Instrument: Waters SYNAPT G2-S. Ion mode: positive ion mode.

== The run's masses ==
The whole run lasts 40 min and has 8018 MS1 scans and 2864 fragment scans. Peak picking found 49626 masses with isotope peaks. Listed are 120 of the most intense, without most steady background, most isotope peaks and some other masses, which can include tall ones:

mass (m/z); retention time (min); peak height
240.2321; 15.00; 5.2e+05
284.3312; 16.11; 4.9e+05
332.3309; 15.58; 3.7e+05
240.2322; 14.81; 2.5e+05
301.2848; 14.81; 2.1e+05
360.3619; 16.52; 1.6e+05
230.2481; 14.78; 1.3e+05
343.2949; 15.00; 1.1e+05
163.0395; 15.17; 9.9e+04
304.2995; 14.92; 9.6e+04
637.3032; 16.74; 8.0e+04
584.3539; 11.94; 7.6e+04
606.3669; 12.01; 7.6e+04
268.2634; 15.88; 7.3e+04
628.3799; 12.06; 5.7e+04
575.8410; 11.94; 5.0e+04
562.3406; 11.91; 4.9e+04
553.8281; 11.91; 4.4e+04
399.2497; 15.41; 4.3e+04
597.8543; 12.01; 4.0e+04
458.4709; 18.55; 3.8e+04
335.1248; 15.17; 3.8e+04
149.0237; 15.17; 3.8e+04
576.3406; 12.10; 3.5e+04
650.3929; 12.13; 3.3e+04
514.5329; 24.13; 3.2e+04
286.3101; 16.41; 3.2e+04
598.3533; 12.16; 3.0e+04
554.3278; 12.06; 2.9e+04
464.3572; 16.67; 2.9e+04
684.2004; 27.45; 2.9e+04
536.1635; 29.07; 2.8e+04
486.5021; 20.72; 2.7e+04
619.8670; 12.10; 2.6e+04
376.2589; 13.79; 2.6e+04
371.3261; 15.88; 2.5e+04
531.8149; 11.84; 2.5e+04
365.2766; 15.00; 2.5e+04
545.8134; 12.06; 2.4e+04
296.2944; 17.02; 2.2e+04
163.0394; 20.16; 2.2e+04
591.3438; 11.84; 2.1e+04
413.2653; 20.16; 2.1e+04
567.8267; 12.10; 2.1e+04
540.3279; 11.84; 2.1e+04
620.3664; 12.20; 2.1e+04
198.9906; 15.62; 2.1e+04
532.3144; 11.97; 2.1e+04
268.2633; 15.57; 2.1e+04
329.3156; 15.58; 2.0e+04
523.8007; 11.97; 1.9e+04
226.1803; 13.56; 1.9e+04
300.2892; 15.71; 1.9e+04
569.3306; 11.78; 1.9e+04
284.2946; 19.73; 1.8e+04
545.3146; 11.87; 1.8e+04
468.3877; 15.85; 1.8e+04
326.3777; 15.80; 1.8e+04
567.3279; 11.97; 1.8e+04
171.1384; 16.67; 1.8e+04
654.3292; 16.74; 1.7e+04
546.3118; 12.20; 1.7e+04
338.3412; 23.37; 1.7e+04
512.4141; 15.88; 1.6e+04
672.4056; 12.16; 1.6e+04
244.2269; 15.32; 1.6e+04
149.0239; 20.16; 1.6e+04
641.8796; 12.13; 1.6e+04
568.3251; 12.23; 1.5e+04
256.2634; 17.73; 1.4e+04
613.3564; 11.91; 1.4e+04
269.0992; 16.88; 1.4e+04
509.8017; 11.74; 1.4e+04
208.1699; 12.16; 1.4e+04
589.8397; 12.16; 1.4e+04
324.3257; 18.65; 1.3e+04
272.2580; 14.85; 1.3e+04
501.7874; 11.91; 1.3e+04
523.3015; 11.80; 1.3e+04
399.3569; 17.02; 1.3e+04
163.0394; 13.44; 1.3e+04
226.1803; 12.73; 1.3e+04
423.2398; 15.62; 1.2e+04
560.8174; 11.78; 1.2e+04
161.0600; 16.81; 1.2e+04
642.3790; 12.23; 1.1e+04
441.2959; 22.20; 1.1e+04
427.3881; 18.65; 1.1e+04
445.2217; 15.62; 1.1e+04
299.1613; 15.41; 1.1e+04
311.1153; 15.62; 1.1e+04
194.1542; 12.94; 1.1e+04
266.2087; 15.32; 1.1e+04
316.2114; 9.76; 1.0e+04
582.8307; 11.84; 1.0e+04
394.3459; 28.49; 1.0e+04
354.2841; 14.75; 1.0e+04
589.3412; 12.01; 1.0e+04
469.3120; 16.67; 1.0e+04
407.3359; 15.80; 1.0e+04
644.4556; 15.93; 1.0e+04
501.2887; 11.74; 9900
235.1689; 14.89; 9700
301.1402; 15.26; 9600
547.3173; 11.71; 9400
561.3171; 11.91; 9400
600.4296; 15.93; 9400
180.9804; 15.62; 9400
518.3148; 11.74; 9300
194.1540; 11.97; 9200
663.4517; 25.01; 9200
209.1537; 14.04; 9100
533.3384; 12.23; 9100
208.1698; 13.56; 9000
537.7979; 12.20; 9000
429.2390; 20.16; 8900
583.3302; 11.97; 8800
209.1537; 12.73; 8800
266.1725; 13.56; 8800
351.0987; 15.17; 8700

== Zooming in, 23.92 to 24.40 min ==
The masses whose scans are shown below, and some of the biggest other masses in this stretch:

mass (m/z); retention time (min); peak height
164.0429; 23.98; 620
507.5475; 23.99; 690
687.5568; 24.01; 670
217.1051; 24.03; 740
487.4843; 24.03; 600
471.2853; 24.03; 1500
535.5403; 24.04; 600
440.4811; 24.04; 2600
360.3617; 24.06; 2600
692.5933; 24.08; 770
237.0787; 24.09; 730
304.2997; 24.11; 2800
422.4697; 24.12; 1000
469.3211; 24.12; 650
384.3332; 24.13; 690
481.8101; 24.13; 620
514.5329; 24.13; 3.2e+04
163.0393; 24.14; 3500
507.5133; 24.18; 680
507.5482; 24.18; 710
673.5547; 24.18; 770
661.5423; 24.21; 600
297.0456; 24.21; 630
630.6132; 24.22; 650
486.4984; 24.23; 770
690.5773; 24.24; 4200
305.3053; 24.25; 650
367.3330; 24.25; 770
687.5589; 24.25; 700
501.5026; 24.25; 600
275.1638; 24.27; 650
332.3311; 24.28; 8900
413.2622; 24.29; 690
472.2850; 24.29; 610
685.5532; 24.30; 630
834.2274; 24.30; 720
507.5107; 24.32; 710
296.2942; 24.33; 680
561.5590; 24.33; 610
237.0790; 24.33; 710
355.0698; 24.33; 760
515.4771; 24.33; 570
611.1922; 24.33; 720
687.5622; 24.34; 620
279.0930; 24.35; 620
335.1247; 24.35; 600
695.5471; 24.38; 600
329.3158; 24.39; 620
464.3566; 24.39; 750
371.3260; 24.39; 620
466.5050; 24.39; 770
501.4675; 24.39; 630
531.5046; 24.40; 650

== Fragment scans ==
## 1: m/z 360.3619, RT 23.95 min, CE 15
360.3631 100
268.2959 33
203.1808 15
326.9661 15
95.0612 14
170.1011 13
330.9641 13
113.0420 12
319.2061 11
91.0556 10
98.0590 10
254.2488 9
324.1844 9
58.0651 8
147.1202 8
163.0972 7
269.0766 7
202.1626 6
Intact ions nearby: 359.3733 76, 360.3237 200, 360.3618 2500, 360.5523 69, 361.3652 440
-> Tentatively Cetalkonium, CCCCCCCCCCCCCCCC[N+](C)(C)Cc1ccccc1 or a related isomer (C25H46N, [M]+).

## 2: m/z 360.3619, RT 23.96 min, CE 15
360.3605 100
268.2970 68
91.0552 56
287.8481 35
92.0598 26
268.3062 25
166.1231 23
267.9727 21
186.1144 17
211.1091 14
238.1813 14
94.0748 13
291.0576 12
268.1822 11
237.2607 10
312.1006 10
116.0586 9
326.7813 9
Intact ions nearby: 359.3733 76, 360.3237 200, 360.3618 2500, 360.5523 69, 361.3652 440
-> Cetalkonium, CCCCCCCCCCCCCCCC[N+](C)(C)Cc1ccccc1 or a close isomer (C25H46N, [M]+).

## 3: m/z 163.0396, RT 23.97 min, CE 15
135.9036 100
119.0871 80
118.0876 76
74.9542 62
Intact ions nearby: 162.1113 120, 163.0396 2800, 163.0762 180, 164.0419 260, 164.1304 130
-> Tentative composition C9H7O3+. This scan alone may not settle the call. Much of the strong signal is not assigned to this ion.

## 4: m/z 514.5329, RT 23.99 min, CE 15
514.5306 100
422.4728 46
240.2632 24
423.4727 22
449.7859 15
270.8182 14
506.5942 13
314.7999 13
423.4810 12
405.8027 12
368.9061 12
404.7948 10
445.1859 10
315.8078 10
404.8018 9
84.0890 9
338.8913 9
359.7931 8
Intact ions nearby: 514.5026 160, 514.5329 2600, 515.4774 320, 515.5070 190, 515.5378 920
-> The ion is C36H68N+. This scan alone may not settle the call.

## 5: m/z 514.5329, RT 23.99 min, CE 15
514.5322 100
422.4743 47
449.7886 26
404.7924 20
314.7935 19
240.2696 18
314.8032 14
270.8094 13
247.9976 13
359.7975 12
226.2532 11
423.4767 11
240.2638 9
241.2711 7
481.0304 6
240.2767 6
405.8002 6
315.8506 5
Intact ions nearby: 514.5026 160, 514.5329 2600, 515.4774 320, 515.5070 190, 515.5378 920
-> The ion is C36H68N+. This scan alone may not settle the call.

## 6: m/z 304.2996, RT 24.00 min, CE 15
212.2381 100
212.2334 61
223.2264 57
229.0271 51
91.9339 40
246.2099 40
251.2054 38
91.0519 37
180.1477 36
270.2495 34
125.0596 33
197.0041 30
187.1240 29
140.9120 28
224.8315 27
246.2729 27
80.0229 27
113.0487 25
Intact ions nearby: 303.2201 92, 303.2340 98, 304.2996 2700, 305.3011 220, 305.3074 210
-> Tentative composition C21H38N+. The call may need more than this one scan. Much of the strong signal is not assigned to this ion.

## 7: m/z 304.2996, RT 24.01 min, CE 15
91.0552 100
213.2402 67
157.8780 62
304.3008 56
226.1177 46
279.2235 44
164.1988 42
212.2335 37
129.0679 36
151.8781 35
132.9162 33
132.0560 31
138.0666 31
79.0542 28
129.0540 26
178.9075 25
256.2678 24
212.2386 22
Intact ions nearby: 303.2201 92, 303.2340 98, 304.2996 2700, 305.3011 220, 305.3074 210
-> Tentatively Benzododecinium, CCCCCCCCCCCC[N+](C)(C)Cc1ccccc1 or a related isomer (C21H38N, [M]+). Much of the strong signal is not assigned to this ion.

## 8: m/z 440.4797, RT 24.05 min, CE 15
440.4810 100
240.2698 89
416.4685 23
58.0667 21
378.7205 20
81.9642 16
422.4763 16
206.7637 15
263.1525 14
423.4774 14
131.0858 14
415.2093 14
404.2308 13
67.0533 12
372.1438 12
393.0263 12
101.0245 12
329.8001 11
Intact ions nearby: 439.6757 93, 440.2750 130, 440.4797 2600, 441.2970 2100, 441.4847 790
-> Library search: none. Tentative formulas, best first: C29H62NO+ 0.31. Small ions: 58.0667 C3H8N+.

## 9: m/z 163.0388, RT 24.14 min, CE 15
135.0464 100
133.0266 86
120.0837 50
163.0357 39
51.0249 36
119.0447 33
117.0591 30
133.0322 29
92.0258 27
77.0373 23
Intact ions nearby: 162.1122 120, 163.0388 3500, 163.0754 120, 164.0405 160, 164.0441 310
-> Tentative composition C9H7O3+.

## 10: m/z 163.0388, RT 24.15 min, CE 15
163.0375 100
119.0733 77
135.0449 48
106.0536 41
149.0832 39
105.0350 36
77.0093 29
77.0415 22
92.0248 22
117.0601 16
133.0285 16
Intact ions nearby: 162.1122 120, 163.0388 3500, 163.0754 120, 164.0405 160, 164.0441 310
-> Tentative composition C9H7O3+. Much of the strong signal is not assigned to this ion.

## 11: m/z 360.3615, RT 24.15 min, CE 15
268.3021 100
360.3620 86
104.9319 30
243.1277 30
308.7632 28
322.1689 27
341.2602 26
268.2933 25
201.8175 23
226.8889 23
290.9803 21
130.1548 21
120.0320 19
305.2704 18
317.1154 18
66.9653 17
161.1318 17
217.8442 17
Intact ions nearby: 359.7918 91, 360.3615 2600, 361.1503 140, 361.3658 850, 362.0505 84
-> Tentative composition C25H46N+. This scan alone may not settle the call. Much of the strong signal is not assigned to this ion.

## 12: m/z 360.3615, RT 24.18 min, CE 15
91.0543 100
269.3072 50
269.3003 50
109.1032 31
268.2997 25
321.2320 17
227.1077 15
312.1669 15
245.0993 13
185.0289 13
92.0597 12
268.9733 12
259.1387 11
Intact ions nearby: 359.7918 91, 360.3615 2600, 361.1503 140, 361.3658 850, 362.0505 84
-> Tentatively Cetalkonium, CCCCCCCCCCCCCCCC[N+](C)(C)Cc1ccccc1 or a related isomer (C25H46N, [M]+).

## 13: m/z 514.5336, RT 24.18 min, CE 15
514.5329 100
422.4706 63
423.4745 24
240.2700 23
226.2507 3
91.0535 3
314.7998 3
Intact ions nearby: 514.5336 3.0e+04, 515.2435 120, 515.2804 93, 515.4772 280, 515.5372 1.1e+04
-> Tentatively benzyl-methyl-di(tetradecyl)azanium, CCCCCCCCCCCCCC[N+](C)(CCCCCCCCCCCCCC)Cc1ccccc1 or a related isomer (C36H68N, [M]+). (p = 0.51).
Assigned peaks:
- 91.0535 C7H7+
- 226.2507 C15H32N+
- 240.2700 C16H34N+
- 422.4706 C29H60N+ (loss of C7H8)
- 514.5329 C36H68N+ (precursor)
Possible structures for C36H68N [M]+ (probability):
- benzyl-methyl-di(tetradecyl)azanium, CCCCCCCCCCCCCC[N+](C)(CCCCCCCCCCCCCC)Cc1ccccc1, p=0.37
- CCCCCCCCCCCCCCC[N+](C)(CCCCCCCCCCCCC)Cc1ccccc1 (in silico), p=0.05
- none of these, p=0.58

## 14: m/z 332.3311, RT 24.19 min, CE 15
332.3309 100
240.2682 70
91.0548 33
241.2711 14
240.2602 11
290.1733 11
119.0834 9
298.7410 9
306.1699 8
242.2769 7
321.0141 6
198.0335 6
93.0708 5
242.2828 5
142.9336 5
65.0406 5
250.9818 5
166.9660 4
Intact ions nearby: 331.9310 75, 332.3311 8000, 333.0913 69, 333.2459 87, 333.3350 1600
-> Tentatively Benzyl-dimethyl-tetradecylammonium, CCCCCCCCCCCCCC[N+](C)(C)Cc1ccccc1 or a related isomer (C23H42N, [M]+). (p = 0.62). Likely class: Benzene and substituted derivatives.
Assigned peaks:
- 91.0548 C7H7+
- 93.0708 C7H9+
- 119.0834 C9H11+
- 240.2682 C16H34N+ (loss of C7H8)
- 242.2828 C16H36N+ (loss of C7H6)
- 332.3309 C23H42N+ (precursor)

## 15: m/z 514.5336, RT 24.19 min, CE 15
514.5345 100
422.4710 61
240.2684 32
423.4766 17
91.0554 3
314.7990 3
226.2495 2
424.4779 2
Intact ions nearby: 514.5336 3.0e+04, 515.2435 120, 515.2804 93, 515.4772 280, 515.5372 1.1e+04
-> Tentatively benzyl-methyl-di(tetradecyl)azanium, CCCCCCCCCCCCCC[N+](C)(CCCCCCCCCCCCCC)Cc1ccccc1 or a related isomer (C36H68N, [M]+). (p = 0.51). Likely class: Benzene and substituted derivatives.
Assigned peaks:
- 91.0554 C7H7+
- 240.2684 C16H34N+
- 422.4710 C29H60N+ (loss of C7H8)
- 514.5345 C36H68N+ (precursor)
Possible structures for C36H68N [M]+ (probability):
- benzyl-methyl-di(tetradecyl)azanium, CCCCCCCCCCCCCC[N+](C)(CCCCCCCCCCCCCC)Cc1ccccc1, p=0.37
- CCCCCCCCCCCCCCC[N+](C)(CCCCCCCCCCCCC)Cc1ccccc1 (in silico), p=0.05
- none of these, p=0.58

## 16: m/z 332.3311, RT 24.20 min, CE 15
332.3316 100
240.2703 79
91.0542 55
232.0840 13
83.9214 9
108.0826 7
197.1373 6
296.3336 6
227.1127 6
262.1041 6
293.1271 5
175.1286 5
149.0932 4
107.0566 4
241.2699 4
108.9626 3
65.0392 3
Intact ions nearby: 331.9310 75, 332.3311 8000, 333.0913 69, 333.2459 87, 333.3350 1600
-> Tentatively Benzyl-dimethyl-tetradecylammonium, CCCCCCCCCCCCCC[N+](C)(C)Cc1ccccc1 or a related isomer (C23H42N, [M]+). This scan alone may not settle the call. (p = 0.58).
Assigned peaks:
- 91.0542 C7H7+
- 240.2703 C16H34N+ (loss of C7H8)
- 332.3316 C23H42N+ (precursor)

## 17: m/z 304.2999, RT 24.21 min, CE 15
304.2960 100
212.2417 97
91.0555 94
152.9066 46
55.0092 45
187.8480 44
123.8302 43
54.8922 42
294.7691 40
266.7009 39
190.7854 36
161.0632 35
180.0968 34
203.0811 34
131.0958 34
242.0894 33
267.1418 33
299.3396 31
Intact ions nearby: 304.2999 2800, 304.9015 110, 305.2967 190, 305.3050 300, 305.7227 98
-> Tentative composition C21H38N+. Much of the strong signal is not assigned to this ion.

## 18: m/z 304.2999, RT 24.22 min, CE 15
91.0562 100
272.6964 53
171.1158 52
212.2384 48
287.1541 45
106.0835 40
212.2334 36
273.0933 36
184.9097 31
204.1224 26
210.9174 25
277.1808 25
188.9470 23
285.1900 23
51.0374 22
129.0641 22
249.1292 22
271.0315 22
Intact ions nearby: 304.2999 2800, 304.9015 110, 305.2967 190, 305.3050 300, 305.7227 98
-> Tentative composition C21H38N+. Much of the strong signal is not assigned to this ion.

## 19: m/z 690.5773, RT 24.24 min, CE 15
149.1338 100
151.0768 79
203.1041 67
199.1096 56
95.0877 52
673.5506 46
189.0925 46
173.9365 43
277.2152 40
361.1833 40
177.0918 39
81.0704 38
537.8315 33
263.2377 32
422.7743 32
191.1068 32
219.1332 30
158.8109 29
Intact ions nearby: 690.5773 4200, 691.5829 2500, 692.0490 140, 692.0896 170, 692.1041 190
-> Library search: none. Formula: undetermined. Mass differences fit NH3 to 673.5506. Small ions: 149.1338 C11H17+, 81.0704 C6H9+.

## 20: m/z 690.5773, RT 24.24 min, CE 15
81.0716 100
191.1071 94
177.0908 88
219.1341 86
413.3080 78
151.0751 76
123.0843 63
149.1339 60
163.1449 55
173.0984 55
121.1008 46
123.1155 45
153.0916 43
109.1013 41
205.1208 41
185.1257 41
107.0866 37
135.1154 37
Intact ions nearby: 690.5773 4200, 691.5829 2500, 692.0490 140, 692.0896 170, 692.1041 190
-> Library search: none. Formula: undetermined. Small ions: 109.1013 C8H13+, 107.0866 C8H11+.

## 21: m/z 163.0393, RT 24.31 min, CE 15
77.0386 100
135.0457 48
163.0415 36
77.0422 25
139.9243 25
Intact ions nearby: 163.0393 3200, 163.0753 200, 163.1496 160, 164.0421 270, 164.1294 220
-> Tentative composition C9H7O3+. This scan alone may not settle the call. (p = 0.81).
Assigned peaks:
- 77.0386 C6H5+ (loss of C3H2O3)
Possible structures for C9H6O3 [M+H]+ (probability):
- 3-hydroxycumarine, O=c1oc2ccccc2cc1O, p=0.19
- none of these, p=0.81

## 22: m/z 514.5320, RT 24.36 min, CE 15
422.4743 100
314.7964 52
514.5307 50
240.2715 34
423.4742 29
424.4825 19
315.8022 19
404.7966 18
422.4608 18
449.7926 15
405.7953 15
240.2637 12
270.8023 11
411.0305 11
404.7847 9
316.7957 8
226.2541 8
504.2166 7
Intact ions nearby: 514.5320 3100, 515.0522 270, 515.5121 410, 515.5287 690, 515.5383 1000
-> The ion is C36H68N+. This scan alone may not settle the call.

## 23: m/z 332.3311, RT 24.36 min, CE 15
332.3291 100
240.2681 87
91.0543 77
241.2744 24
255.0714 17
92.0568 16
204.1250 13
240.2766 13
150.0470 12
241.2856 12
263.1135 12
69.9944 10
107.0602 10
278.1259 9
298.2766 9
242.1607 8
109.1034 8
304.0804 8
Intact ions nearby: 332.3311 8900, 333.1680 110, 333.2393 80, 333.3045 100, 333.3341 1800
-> Tentatively Benzyl-dimethyl-tetradecylammonium, CCCCCCCCCCCCCC[N+](C)(C)Cc1ccccc1 or a related isomer (C23H42N, [M]+). (p = 0.54). Likely class: Benzene and substituted derivatives.
Assigned peaks:
- 91.0543 C7H7+
- 240.2681 C16H34N+ (loss of C7H8)
- 241.2856 C17H37+ (loss of C6H5N)
- 332.3291 C23H42N+ (precursor)

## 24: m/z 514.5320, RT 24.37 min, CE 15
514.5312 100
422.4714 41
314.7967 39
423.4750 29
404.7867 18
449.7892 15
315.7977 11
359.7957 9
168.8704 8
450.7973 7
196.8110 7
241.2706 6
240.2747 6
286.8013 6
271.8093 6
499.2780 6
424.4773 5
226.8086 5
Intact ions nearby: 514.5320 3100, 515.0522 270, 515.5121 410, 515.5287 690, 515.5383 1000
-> The ion is C36H68N+. This scan alone may not settle the call.

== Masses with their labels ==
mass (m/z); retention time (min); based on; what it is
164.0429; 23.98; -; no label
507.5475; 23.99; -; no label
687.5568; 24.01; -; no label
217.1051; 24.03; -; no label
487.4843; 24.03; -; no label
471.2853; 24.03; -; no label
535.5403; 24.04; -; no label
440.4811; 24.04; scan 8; no label
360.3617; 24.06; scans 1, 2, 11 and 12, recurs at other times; likely Cetalkonium or an isomer, C25H46N [M]+, usually a lab contaminant (perhaps background, or a peak's tail)
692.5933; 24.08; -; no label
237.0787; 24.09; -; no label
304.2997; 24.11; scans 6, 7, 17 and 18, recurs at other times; tentatively Benzododecinium or an isomer, C21H38N [M]+ (the spectrum may be mixed), usually a lab contaminant (perhaps background, or a peak's tail)
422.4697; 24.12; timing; probably an in-source fragment of the molecule that gives 514.5329 (tentatively benzyl-methyl-di(tetradecyl)azanium or an isomer), usually a lab contaminant
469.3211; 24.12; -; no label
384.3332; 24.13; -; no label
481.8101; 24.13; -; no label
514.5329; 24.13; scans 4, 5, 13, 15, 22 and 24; tentatively benzyl-methyl-di(tetradecyl)azanium or an isomer, C36H68N [M]+, usually a lab contaminant
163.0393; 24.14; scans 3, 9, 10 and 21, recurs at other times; tentatively C9H7O3+ (the spectrum may be mixed) (perhaps background, or a peak's tail)
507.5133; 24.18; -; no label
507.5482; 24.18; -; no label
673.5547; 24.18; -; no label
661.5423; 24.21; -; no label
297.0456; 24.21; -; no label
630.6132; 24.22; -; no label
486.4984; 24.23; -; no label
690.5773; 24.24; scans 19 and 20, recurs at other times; no label (perhaps background, or a peak's tail)
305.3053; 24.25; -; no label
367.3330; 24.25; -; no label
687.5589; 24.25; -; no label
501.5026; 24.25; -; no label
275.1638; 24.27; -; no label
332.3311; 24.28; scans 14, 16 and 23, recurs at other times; tentatively Benzyl-dimethyl-tetradecylammonium or an isomer, C23H42N [M]+, usually a lab contaminant (perhaps background, or a peak's tail)
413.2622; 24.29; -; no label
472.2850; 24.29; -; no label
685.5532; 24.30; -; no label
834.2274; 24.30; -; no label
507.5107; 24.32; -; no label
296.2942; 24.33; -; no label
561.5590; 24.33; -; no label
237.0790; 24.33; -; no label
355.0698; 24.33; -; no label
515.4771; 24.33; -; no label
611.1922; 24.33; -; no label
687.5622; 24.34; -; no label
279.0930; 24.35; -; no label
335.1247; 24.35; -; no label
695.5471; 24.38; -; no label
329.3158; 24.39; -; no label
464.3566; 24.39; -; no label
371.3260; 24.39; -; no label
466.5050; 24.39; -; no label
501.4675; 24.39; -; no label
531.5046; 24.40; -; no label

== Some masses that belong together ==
- At 24.13 min, 2 masses probably come from one molecule, tentatively benzyl-methyl-di(tetradecyl)azanium or an isomer (C36H68N), usually a lab contaminant: 514.5329 [M]+ and 422.4697 fragment.